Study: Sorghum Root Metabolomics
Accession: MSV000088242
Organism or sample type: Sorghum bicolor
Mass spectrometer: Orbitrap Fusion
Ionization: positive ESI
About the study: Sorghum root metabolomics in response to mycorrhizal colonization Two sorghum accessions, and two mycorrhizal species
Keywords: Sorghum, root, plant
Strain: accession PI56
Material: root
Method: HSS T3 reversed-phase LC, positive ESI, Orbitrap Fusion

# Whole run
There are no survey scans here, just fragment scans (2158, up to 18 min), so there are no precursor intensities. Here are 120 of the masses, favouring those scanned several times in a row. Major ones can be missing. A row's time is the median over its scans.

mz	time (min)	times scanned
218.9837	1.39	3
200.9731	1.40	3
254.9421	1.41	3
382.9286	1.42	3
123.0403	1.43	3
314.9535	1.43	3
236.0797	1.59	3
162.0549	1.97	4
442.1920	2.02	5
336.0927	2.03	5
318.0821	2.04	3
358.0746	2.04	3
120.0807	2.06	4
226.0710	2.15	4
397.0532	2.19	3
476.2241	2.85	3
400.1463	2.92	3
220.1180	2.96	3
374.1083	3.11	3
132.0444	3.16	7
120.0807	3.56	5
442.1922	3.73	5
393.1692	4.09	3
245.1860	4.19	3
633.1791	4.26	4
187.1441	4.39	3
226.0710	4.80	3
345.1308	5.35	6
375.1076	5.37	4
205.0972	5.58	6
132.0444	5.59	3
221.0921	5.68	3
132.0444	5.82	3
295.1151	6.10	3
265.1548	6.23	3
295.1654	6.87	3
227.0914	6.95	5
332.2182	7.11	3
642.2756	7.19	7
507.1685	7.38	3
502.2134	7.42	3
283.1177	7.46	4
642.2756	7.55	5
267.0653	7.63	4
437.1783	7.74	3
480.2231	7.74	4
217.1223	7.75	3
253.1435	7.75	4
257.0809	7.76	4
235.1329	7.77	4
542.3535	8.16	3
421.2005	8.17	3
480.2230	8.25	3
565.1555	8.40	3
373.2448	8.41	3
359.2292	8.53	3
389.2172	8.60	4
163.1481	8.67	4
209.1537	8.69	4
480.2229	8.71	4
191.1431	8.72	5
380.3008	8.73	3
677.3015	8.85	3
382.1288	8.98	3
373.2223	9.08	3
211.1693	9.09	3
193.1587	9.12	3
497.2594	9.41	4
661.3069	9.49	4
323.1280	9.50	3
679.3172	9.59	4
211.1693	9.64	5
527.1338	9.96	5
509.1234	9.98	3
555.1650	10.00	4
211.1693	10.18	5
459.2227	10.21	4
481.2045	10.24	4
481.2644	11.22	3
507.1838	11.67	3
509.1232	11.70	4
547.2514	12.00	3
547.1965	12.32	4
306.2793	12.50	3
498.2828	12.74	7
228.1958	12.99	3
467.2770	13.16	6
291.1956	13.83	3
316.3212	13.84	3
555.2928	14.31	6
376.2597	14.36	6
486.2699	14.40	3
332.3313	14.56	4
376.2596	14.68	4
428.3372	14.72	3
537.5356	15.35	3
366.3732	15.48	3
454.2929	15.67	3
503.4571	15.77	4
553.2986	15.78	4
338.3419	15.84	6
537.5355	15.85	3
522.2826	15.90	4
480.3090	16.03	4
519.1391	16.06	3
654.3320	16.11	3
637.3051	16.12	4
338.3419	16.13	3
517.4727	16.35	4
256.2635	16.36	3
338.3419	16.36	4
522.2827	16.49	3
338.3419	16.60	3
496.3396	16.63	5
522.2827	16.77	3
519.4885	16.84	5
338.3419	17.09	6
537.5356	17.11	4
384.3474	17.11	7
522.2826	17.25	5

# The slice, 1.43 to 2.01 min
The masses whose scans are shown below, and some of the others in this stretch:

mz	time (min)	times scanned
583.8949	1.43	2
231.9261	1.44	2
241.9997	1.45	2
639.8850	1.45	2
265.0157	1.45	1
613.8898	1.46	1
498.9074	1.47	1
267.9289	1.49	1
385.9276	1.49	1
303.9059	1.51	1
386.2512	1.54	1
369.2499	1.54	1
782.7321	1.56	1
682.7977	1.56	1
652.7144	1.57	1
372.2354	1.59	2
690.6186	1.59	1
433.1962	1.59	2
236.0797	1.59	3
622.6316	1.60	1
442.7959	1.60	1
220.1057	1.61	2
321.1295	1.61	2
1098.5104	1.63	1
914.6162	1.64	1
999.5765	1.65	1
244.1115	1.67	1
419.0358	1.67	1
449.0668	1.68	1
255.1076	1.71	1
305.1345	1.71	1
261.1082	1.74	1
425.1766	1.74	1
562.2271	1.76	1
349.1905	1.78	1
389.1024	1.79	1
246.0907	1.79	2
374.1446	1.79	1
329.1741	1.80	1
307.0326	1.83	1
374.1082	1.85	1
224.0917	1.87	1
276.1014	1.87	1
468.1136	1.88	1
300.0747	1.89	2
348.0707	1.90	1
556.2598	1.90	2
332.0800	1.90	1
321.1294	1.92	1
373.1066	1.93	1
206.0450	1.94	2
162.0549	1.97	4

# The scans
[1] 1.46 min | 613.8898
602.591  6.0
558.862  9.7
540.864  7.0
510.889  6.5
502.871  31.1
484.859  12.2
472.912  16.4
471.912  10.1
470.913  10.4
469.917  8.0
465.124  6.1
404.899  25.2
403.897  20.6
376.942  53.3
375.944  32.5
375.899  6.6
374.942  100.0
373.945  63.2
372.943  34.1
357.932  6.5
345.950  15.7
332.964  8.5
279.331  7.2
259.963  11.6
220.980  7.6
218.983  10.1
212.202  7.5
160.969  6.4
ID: Likely inorganic or metal-containing ion. (p = 0.80)

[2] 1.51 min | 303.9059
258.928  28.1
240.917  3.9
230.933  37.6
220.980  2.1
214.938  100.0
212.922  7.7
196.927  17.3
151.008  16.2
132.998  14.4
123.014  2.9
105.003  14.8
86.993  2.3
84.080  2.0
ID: Likely inorganic or metal-containing ion. (p = 0.80)

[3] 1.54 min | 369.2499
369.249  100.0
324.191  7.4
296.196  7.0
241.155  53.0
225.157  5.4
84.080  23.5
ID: Best ion formula, uncertain: C18H33N4O4+. (p = 0.50).
Peaks:
  m/z 84.080 C5H10N+
  m/z 241.155 C12H21N2O3+
  m/z 296.196 C15H26N3O3+ loss of C3H7NO
  m/z 324.191 C16H26N3O4+ loss of C2H7N
  m/z 369.249 precursor
Possible structures for C18H32N4O4 [M+H]+ (probability):
  CCOC(=O)C1CCCN1C(=O)C1CCCN1C(=O)C(N)CCCCN (in silico) (0.12)
  none of these (0.88)

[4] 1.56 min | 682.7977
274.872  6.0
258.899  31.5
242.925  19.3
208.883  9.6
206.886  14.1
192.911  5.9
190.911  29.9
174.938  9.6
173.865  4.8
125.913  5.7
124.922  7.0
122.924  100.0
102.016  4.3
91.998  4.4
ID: Likely inorganic or metal-containing ion. (p = 0.80)

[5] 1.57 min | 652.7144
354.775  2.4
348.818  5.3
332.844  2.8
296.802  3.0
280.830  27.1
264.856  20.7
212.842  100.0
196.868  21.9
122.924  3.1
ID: Likely inorganic or metal-containing ion. (p = 0.80)

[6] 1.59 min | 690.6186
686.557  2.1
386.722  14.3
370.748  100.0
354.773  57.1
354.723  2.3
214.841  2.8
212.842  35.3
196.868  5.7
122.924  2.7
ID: Likely inorganic or metal-containing ion. (p = 0.65)

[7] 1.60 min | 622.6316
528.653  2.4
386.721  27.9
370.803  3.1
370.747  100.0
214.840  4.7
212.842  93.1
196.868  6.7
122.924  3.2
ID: Likely inorganic or metal-containing ion. (p = 0.65)

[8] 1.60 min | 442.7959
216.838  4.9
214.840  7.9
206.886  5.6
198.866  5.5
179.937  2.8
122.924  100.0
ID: Likely inorganic or metal-containing ion. (p = 0.80)

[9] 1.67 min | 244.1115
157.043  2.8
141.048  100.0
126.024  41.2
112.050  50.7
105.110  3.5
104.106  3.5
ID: Tentatively S-methyl-ergothioneine, CSc1ncc(CC(C(=O)[O-])[N+](C)(C)C)[nH]1 (C10H17N3O2S, [M+H]+). (p = 0.68). Likely class: Carboxylic acids and derivatives.
Peaks:
  m/z 112.050 C4H6N3O+
  m/z 126.024 C5H6N2S+•
  m/z 141.048 C6H9N2S+
Possible structures for C10H17N3O2S [M+H]+ (probability):
  S-methyl-ergothioneine, CSc1ncc(CC(C(=O)[O-])[N+](C)(C)C)[nH]1 (0.68)
  none of these (0.32)

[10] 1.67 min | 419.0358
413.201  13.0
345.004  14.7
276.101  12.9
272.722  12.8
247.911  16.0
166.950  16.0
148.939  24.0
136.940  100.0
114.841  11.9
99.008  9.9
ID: Likely inorganic or metal-containing ion. (p = 0.80)

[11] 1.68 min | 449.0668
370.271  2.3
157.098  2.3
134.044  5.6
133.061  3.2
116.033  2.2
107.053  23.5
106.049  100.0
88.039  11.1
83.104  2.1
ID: Small ions: 106.049 C3H8NO3+, 88.039 C3H6NO2+.

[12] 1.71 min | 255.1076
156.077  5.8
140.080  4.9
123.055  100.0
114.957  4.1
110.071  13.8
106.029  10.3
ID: Small ions: 123.055 C6H7N2O+, 110.071 C5H8N3+.

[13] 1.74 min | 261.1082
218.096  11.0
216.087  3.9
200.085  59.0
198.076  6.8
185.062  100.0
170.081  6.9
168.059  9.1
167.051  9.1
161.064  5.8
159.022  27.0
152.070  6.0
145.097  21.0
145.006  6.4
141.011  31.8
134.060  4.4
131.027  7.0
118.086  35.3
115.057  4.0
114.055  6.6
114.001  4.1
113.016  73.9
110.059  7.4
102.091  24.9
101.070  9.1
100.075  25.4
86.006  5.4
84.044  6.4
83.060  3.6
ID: Small ions: 170.081 C8H12NO3+, 152.070 C8H10NO2+, 145.097 C6H13N2O2+, 118.086 C5H12NO2+, 114.055 C5H8NO2+, 110.059 C6H8NO+, 102.091 C5H12NO+, 101.070 C4H9N2O+, 100.075 C5H10NO+, 84.044 C4H6NO+.

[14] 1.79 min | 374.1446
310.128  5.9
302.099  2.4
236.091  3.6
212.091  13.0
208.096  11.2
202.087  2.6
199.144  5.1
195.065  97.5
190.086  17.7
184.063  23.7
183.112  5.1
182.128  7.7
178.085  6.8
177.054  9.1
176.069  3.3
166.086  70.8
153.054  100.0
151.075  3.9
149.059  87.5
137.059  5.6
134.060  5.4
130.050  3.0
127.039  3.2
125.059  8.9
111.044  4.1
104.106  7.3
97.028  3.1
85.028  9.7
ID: The ion is C16H24NO9+. (p = 1.00).
Peaks:
  m/z 85.028 C4H5O2+
  m/z 104.106 C5H14NO+
  m/z 111.044 C6H7O2+
  m/z 125.059 C7H9O2+
  m/z 134.060 C8H8NO+
  m/z 137.059 C8H9O2+
  m/z 149.059 C9H9O2+
  m/z 153.054 C8H9O3+
  m/z 166.086 C9H12NO2+
  m/z 177.054 C10H9O3+
  m/z 178.085 C10H12NO2+
  m/z 190.086 C11H12NO2+
  m/z 195.065 C10H11O4+
  m/z 208.096 C11H14NO3+
  m/z 212.091 C10H14NO4+
  m/z 310.128 C15H20NO6+ loss of CH2O2 + H2O

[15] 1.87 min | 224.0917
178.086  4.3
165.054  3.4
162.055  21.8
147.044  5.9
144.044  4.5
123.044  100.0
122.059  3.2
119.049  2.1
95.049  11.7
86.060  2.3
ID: C11H14NO4+; most likely C11H13NO4 as [M+H]+. No structure assigned. (p = 0.96).
Peaks:
  m/z 95.049 C6H7O+
  m/z 123.044 C7H7O2+
  m/z 144.044 C9H6NO+
  m/z 147.044 C9H7O2+ loss of C2H7NO2
  m/z 162.055 C9H8NO2+ loss of C2H6O2
  m/z 178.086 C10H12NO2+ loss of CH2O2

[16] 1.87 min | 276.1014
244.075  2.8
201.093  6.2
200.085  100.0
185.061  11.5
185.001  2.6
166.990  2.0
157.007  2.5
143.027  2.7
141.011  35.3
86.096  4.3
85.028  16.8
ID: Best ion formula, uncertain: C10H18N3O4S+. (p = 0.59).
Peaks:
  m/z 85.028 C4H5O2+
  m/z 86.096 C5H12N+
  m/z 141.011 C5H5N2OS+
  m/z 185.061 C9H13O2S+ loss of CH5N3O2
  m/z 200.085 C8H14N3OS+ loss of C2H4O3

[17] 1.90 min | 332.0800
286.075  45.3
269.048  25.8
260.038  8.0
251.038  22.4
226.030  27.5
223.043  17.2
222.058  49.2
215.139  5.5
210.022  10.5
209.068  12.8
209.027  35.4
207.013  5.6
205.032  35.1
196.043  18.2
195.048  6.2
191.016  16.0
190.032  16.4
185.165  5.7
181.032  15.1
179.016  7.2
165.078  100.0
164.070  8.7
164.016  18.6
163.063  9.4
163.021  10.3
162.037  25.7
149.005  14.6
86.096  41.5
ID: C13H18NO7S+; most likely C13H17NO7S as [M+H]+. No structure assigned. (p = 0.91). Likely class: Carboxylic acids and derivatives.
Peaks:
  m/z 86.096 C5H12N+
  m/z 149.005 C8H5OS+
  m/z 162.037 C9H8NS+
  m/z 163.021 C9H7OS+
  m/z 164.016 C8H6NOS+
  m/z 164.070 C9H10NO2+
  m/z 165.078 C9H11NO2+•
  m/z 179.016 C9H7O2S+
  m/z 181.032 C9H9O2S+
  m/z 190.032 C10H8NOS+
  m/z 191.016 C10H7O2S+
  m/z 195.048 C10H11O2S+
  m/z 196.043 C9H10NO2S+
  m/z 205.032 C11H9O2S+
  m/z 209.027 C10H9O3S+
  m/z 209.068 C10H11NO4+•
  m/z 222.058 C11H12NO2S+
Possible structures for C13H17NO7S [M+H]+ (probability):
  COc1cc(CC(N)C(=O)O)cc(SCC(O)C(=O)O)c1O (in silico) (0.12)
  COc1c(O)cc(CC(N)C(=O)O)cc1SCC(O)C(=O)O (in silico) (0.06)
  none of these (0.82)

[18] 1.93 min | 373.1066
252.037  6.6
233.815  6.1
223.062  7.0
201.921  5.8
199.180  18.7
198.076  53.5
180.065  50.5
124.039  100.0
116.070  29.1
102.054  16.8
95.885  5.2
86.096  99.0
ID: Best ion formula, uncertain: C15H21N2O7S+. Another ion of the same compound would help confirm this. (p = 0.88).
Peaks:
  m/z 86.096 C5H12N+
  m/z 102.054 C4H8NO2+
  m/z 116.070 C5H10NO2+
  m/z 124.039 C6H6NO2+
  m/z 180.065 C9H10NO3+
  m/z 198.076 C9H12NO4+

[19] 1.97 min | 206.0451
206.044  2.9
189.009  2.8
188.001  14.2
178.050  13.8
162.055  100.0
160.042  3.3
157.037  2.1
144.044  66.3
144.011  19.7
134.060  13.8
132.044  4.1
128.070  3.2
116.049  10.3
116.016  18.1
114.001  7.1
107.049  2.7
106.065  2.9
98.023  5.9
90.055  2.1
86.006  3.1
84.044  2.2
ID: C10H8NO4+; most likely C10H7NO4 as [M+H]+. No structure assigned. (p = 0.95). Likely class: Quinolines and derivatives.
Peaks:
  m/z 98.023 C4H4NO2+
  m/z 116.049 C8H6N+ loss of C2H2O4
  m/z 132.044 C8H6NO+ loss of C2H2O3
  m/z 134.060 C8H8NO+ loss of C2O3
  m/z 144.044 C9H6NO+ loss of CH2O3
  m/z 162.055 C9H8NO2+ loss of CO2
  m/z 178.050 C9H8NO3+ loss of CO
  m/z 206.044 precursor

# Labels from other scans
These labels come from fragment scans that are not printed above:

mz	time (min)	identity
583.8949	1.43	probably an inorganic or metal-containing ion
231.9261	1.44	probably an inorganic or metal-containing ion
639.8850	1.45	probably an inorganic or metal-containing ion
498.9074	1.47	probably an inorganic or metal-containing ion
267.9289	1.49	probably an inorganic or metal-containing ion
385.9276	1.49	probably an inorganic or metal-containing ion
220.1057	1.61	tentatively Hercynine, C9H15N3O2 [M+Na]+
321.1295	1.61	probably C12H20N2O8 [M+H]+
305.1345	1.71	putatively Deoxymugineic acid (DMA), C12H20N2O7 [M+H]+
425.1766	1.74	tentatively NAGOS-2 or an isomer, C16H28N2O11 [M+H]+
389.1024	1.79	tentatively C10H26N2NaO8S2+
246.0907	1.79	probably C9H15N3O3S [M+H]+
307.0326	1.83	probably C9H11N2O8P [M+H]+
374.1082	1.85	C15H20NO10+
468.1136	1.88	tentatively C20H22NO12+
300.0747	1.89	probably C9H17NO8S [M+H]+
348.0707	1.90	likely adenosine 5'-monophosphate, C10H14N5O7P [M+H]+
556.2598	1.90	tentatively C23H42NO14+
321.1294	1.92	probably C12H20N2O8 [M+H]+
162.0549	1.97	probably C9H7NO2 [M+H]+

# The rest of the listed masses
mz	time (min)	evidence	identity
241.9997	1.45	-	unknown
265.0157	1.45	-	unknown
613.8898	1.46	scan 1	probably an inorganic or metal-containing ion
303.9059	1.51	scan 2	probably an inorganic or metal-containing ion
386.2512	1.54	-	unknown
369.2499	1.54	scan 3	tentatively C18H33N4O4+
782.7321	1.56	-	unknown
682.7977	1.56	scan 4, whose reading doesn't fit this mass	unknown
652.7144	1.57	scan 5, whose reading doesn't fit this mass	unknown
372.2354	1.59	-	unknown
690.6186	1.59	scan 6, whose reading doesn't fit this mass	unknown
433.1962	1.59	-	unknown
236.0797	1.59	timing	probably [M+K]+ of the molecule that gives 220.1057 (tentatively Hercynine)
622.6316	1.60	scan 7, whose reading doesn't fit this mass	unknown
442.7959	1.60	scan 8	probably an inorganic or metal-containing ion
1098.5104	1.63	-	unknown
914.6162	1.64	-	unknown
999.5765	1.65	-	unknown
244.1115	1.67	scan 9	tentatively S-methyl-ergothioneine, C10H17N3O2S [M+H]+
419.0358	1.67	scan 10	probably an inorganic or metal-containing ion
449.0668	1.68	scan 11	unknown
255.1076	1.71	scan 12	unknown
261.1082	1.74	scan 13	unknown
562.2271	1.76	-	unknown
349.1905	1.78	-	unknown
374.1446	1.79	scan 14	C16H24NO9+
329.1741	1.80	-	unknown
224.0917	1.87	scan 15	probably C11H13NO4 [M+H]+
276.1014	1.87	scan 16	tentatively C10H18N3O4S+
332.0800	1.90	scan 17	probably C13H17NO7S [M+H]+
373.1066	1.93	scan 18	tentatively C15H21N2O7S+
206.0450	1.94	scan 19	probably C10H7NO4 [M+H]+

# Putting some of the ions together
- At 1.61 min, 2 masses probably come from one molecule, tentatively Hercynine (C9H15N3O2): 220.1057 [M+Na]+ and 236.0797 [M+K]+.